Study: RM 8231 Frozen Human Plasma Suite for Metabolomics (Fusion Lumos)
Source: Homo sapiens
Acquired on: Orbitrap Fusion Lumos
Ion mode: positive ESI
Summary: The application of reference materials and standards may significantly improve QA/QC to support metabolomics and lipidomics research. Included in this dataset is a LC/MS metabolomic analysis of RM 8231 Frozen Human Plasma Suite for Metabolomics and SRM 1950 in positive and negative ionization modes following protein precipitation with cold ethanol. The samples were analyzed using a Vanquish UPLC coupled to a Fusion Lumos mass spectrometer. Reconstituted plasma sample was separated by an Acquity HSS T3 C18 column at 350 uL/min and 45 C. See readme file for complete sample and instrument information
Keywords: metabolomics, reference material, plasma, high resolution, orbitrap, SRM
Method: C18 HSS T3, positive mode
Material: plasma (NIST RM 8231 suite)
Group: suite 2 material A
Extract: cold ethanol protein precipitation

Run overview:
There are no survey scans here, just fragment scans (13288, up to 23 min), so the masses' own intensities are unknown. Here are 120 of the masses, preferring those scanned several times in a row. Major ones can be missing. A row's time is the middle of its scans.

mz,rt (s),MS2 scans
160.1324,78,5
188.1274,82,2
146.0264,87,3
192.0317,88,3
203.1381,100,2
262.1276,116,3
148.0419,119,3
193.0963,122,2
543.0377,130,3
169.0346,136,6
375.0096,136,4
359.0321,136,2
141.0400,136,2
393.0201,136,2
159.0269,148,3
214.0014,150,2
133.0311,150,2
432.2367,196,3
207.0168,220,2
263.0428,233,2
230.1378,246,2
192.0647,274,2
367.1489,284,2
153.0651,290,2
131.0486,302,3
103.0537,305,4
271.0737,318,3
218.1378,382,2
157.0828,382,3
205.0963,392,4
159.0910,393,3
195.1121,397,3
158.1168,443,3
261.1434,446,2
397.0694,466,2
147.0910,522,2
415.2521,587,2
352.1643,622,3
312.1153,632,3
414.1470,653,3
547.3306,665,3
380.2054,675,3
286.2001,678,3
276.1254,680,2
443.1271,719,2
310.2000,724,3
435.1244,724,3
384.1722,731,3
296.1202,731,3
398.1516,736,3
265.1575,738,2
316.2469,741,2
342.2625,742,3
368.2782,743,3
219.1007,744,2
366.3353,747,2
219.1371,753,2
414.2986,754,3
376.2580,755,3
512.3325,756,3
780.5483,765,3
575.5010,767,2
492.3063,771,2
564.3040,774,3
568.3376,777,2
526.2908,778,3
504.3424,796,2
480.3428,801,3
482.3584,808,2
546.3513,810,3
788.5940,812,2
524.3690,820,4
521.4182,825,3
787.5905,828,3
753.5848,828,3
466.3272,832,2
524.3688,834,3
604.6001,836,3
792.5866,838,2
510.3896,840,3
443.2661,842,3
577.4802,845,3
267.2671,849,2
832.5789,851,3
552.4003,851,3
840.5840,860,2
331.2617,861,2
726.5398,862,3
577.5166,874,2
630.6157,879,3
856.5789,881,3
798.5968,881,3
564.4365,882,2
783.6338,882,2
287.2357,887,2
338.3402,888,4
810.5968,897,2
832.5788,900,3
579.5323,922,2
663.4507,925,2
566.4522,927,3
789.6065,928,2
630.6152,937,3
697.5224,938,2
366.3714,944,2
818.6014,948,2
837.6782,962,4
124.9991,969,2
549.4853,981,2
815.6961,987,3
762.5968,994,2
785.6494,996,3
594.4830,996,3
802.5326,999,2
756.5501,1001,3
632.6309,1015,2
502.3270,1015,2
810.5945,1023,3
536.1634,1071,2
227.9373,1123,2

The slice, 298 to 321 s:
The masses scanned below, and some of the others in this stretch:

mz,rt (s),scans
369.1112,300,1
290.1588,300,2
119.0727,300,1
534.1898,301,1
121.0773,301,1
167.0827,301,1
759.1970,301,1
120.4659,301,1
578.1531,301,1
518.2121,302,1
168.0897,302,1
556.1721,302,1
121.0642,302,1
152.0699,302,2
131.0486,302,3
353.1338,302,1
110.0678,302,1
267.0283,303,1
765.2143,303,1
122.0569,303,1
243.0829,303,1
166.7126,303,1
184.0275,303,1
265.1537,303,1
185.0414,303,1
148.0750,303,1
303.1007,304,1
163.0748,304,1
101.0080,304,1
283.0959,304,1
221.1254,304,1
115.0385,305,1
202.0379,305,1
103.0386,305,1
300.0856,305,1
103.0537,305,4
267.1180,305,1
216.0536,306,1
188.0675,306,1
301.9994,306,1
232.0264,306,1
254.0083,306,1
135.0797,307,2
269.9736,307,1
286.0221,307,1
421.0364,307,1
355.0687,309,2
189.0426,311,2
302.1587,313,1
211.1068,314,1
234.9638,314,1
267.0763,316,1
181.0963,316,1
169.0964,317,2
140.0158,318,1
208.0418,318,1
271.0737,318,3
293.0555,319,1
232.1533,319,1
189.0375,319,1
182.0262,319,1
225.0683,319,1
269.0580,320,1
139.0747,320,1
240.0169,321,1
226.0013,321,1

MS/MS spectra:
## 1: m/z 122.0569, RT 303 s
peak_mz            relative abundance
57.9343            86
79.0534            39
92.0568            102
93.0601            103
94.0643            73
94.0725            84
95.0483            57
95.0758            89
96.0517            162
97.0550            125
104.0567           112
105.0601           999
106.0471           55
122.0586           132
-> Tentative composition C5H9NNaO+. Possibly formed in the source. Much of the strong signal is not assigned to this ion.

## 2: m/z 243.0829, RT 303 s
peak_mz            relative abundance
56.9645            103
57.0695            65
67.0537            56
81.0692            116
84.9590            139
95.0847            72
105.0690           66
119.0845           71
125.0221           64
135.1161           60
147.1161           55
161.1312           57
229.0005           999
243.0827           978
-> By mass alone: 119.0845 C9H11+, 105.0690 C8H9+, 81.0692 C6H9+, 67.0537 C5H7+, 57.0695 C4H9+.

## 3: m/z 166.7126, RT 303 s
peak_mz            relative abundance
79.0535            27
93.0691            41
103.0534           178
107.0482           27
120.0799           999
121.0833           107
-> Unknown.

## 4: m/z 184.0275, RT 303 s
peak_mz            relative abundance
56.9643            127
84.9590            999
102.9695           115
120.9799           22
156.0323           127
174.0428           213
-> Reads as inorganic or metal-containing ion. (p = 0.80)

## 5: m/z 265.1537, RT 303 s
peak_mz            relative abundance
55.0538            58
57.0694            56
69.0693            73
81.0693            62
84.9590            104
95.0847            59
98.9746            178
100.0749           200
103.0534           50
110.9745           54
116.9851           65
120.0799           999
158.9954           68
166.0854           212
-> Ion C14H21N2O3+, likely [M+H]+ of C14H20N2O3; structure open. (p = 0.84). Class: Carboxylic acids and derivatives.
Fragment ions:
166.0854 = C9H12NO2+
120.0799 = C8H10N+
103.0534 = C8H7+
100.0749 = C5H10NO+
95.0847 = C7H11+
81.0693 = C6H9+
69.0693 = C5H9+
57.0694 = C4H9+
55.0538 = C4H7+
Possible structures for C14H20N2O3 [M+H]+ (probability):
2-(5-aminopentanoylamino)-3-phenylpropanoic acid, NCCCCC(=O)NC(Cc1ccccc1)C(=O)O: 0.31
2-(4-aminopentanoylamino)-3-phenylpropanoic acid, CC(N)CCC(=O)NC(Cc1ccccc1)C(=O)O: 0.04
2-(butan-2-ylcarbamoylamino)-3-phenylpropanoic acid, CCC(C)NC(=O)NC(Cc1ccccc1)C(=O)O: 0.04
not listed: 0.61

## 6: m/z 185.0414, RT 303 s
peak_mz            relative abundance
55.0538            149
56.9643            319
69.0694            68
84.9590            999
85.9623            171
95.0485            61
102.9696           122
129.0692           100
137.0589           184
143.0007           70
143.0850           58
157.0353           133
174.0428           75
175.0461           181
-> Tentative composition C6H10NaO5+. This spectrum alone may not be enough to confirm it. Much of the strong signal is not assigned to this ion.

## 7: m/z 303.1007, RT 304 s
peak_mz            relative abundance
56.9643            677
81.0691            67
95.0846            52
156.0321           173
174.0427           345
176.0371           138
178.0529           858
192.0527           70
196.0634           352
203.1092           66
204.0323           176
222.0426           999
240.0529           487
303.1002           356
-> Likely calcium adduct ion: CaC14H19N2O3+. (p = 0.52)

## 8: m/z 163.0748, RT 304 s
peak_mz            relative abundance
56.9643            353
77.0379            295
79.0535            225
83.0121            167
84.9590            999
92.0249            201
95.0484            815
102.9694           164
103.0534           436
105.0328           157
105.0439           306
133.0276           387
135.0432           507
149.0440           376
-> The ion is C10H11O2+. (p = 1.00).
Fragment ions:
135.0432 = C8H7O2+
133.0276 = C8H5O2+
105.0328 = C7H5O+
103.0534 = C8H7+
95.0484 = C6H7O+
92.0249 = C6H4O+•
83.0121 = C4H3O2+
79.0535 = C6H7+
77.0379 = C6H5+
Possible structures (probability):
Allyl benzoate, C=CCOC(=O)c1ccccc1 as [M+H]+: 0.08
Ethyl 2-methoxybenzoate, CCOC(=O)c1ccccc1OC as [M+H-H2O]+: 0.06
not listed: 0.86

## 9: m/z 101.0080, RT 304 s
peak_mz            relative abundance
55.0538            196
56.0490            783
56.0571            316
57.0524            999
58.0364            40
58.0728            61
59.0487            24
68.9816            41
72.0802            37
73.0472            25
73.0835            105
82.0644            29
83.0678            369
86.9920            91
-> Likely magnesium adduct ion: MgC2H5O3+. A better scan would help confirm this. (p = 0.95)

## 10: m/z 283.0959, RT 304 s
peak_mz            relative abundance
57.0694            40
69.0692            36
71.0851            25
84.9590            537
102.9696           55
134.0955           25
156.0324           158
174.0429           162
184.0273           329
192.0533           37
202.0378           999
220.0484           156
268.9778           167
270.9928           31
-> Likely calcium adduct ion: CaC11H19N2O4+. (p = 0.77)

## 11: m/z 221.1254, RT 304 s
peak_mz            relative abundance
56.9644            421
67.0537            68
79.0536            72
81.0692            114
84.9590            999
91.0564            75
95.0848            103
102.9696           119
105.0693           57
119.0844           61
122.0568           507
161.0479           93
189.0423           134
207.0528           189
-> Tentative composition C10H18N2NaO2+. Much of the strong signal is not assigned to this ion.

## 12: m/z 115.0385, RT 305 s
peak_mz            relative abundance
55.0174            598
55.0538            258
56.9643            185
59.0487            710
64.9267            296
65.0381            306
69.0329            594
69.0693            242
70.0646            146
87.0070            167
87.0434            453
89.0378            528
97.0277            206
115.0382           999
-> Neutral losses: H2O to 97.0277, CO to 87.0434, CH2O2 to 69.0329, C2H4O2 to 55.0174. By mass alone: 97.0277 C5H5O2+, 87.0434 C4H7O2+, 87.0070 C3H3O3+, 69.0329 C4H5O+, 65.0381 C5H5+, 59.0487 C3H7O+, 55.0538 C4H7+, 55.0174 C3H3O+.

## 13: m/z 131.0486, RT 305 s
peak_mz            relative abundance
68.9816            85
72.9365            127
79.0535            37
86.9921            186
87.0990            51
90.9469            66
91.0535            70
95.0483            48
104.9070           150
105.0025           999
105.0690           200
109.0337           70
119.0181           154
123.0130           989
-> The ion is C9H7O+. A better scan would help confirm this. Much of the strong signal is not assigned to this ion.

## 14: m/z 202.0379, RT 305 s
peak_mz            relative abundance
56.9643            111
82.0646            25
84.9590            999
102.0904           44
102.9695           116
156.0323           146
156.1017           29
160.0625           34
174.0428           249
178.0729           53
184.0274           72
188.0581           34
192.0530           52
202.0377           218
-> Likely calcium adduct ion: CaC6H12NO4+. (p = 0.93)

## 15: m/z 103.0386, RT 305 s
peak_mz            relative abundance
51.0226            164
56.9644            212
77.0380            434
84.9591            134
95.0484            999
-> By mass alone: 51.0226 C4H3+.

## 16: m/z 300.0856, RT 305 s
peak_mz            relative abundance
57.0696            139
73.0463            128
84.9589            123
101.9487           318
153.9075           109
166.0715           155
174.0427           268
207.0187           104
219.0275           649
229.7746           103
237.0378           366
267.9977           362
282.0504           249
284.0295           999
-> By mass alone: 166.0715 C6H8N5O+, 57.0696 C4H9+.

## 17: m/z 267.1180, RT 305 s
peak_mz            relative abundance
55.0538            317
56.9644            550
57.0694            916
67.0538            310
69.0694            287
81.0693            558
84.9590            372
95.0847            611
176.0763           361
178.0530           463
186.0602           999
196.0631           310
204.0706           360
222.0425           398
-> By mass alone: 95.0847 C7H11+, 81.0693 C6H9+, 69.0694 C5H9+, 67.0538 C5H7+, 57.0694 C4H9+, 55.0538 C4H7+.

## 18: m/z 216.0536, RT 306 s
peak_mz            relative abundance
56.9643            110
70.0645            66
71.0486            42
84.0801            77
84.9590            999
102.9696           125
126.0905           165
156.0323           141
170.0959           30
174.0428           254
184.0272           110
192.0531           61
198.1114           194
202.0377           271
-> Likely calcium adduct ion: CaC7H14NO4+. (p = 0.63)

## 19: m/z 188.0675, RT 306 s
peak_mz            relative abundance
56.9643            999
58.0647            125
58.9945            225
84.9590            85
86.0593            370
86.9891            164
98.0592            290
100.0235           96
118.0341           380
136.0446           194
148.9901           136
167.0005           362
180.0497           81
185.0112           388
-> The ion is C9H11NNaO2+. Another ion of the same compound would help confirm this. Much of the strong signal is not assigned to this ion.

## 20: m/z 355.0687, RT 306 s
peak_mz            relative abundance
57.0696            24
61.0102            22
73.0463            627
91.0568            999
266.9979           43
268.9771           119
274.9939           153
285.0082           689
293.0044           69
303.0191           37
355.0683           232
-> Reads as siloxane background ion. (p = 0.95)

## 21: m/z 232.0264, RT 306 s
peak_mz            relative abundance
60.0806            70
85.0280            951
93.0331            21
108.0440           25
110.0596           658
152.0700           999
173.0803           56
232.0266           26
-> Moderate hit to Paracetamol sulfate, N(C(C)=O)c1ccc(OS(=O)(=O)O)cc1; C8H9NO5S as [M+H]+. The formula is firmer than the structure.
Fragment ions:
232.0266 = C8H10NO5S+ precursor
152.0700 = C8H10NO2+
110.0596 = C6H8NO+
108.0440 = C6H6NO+
93.0331 = C6H5O+

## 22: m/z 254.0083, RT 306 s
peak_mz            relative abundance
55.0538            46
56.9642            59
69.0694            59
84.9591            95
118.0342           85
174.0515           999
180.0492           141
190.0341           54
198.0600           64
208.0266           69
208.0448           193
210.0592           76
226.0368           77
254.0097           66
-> Elutes with scan 21, and together they fit one molecule, C8H9NO5S, as [M+H]+ there and [M+Na]+ here. That would make the ion C8H9NNaO5S+.
Fragment ions:
254.0097 = C8H9NNaO5S+ precursor
174.0515 = C8H9NNaO2+
69.0694 = C5H9+
55.0538 = C4H7+

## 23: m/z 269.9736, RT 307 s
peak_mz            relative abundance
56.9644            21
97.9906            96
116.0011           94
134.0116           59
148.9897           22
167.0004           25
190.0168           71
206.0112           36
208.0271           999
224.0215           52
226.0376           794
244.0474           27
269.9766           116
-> Reads as metal adduct ion. (p = 0.67)

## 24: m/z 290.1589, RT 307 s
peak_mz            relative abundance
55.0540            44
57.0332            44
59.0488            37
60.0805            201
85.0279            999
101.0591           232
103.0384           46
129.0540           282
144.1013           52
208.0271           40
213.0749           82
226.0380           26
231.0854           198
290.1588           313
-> A weak lead: CAR 6:1;O2, C13H23NO6, [M+H]+. (p = 0.76).
Fragment ions:
290.1588 = C13H24NO6+ precursor
231.0854 = C10H15O6+
213.0749 = C10H13O5+
144.1013 = C7H14NO2+
129.0540 = C6H9O3+
103.0384 = C4H7O3+
101.0591 = C5H9O2+
85.0279 = C4H5O2+
60.0805 = C3H10N+
57.0332 = C3H5O+
55.0540 = C4H7+

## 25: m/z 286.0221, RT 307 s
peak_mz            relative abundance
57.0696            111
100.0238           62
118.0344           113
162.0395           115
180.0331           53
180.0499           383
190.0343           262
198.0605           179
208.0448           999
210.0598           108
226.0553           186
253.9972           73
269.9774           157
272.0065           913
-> By mass alone: 162.0395 C6H4N5O+, 57.0696 C4H9+.

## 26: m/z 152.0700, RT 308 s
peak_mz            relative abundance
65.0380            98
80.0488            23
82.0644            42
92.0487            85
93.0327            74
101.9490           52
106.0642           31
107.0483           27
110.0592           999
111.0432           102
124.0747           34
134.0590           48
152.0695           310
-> [M+H]+, C8H9NO2, CC(=O)Nc1ccc(O)cc1, Acetaminophen [level 2] Could also be 2-Acetamidophenol (CC(=O)Nc1ccccc1O).
Fragment ions:
152.0695 = C8H10NO2+ precursor
134.0590 = C8H8NO+
111.0432 = C6H7O2+
110.0592 = C6H8NO+
93.0327 = C6H5O+
92.0487 = C6H6N+
82.0644 = C5H8N+
65.0380 = C5H5+

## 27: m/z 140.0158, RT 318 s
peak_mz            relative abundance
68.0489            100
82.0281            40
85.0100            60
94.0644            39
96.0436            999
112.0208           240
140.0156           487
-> The ion is C6H6NOS+. (p = 1.00).
Fragment ions:
140.0156 = C6H6NOS+ precursor
112.0208 = C5H6NS+
96.0436 = C5H6NO+
85.0100 = C4H5S+
68.0489 = C4H6N+

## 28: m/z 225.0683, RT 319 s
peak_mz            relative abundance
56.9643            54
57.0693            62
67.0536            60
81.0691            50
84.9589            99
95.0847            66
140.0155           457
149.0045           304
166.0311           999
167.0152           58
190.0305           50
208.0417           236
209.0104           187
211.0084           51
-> Tentative composition C10H13N2O2S+. (p = 0.70).
Fragment ions:
208.0417 = C10H10NO2S+
190.0305 = C10H8NOS+
167.0152 = C8H7O2S+
166.0311 = C8H8NOS+
149.0045 = C8H5OS+
140.0155 = C6H6NOS+
95.0847 = C7H11+
81.0691 = C6H9+
67.0536 = C5H7+
57.0693 = C4H9+

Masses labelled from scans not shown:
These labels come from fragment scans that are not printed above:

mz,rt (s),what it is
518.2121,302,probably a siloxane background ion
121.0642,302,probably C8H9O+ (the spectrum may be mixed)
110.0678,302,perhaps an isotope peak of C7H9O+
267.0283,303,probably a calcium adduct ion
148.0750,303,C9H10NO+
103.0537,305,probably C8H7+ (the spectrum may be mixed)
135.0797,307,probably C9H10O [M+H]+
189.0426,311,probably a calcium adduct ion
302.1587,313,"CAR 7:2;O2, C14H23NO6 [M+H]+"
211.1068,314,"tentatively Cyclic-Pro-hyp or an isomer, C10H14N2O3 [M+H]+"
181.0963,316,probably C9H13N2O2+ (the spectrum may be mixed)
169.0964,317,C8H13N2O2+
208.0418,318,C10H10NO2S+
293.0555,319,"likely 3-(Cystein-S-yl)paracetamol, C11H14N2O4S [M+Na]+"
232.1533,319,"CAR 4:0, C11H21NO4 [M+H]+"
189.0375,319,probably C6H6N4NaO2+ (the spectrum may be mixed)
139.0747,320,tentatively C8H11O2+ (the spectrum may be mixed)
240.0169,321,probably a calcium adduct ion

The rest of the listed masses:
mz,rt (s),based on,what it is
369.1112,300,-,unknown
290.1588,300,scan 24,"tentatively CAR 6:1;O2, C13H23NO6 [M+H]+"
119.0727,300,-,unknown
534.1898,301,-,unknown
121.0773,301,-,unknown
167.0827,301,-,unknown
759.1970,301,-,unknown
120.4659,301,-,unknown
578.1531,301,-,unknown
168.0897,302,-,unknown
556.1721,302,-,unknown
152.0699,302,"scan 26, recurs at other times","putatively Acetaminophen or an isomer, C8H9NO2 [M+H]+ (perhaps background, or a peak's tail)"
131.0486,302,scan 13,probably C9H7O+ (the spectrum may be mixed)
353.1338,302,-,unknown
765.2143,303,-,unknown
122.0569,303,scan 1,tentatively C5H9NNaO+ (the spectrum may be mixed)
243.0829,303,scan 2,unknown
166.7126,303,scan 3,unknown
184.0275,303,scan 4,probably an inorganic or metal-containing ion
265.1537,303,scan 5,probably C14H20N2O3 [M+H]+
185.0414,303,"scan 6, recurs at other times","tentatively C6H10NaO5+ (the spectrum may be mixed) (perhaps background, or a peak's tail)"
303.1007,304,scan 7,probably a calcium adduct ion
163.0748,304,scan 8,C10H11O2+
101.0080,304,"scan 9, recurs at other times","probably a magnesium adduct ion (perhaps background, or a peak's tail)"
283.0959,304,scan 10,probably a calcium adduct ion
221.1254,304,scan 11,tentatively C10H18N2NaO2+ (the spectrum may be mixed)
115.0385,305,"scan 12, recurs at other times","unknown (perhaps background, or a peak's tail)"
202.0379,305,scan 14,probably a calcium adduct ion
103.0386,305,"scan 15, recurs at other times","unknown (perhaps background, or a peak's tail)"
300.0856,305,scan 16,unknown
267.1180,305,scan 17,unknown
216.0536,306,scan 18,probably a calcium adduct ion
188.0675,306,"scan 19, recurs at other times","probably C9H11NNaO2+ (the spectrum may be mixed) (perhaps background, or a peak's tail)"
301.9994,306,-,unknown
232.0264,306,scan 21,"tentatively Paracetamol sulfate or an isomer, C8H9NO5S [M+H]+"
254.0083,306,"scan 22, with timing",probably [M+Na]+ of the molecule that gives 232.0264 (tentatively Paracetamol sulfate or an isomer)
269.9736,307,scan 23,probably a metal adduct ion
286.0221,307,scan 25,unknown
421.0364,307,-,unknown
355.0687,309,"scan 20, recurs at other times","probably a siloxane background ion (perhaps background, or a peak's tail)"
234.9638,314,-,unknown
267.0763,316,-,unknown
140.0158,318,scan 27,C6H6NOS+
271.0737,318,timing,probably [M+H]+ of the molecule that gives 293.0555 (likely 3-(Cystein-S-yl)paracetamol)
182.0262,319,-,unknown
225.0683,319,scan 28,tentatively C10H13N2O2S+
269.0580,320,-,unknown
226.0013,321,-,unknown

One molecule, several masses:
- At 306 s, 2 masses probably come from one molecule, tentatively Paracetamol sulfate or an isomer (C8H9NO5S): 232.0264 [M+H]+ and 254.0083 [M+Na]+.
- At 319 s, 2 masses probably come from one molecule, likely 3-(Cystein-S-yl)paracetamol (C11H14N2O4S): 293.0555 [M+Na]+ and 271.0737 [M+H]+.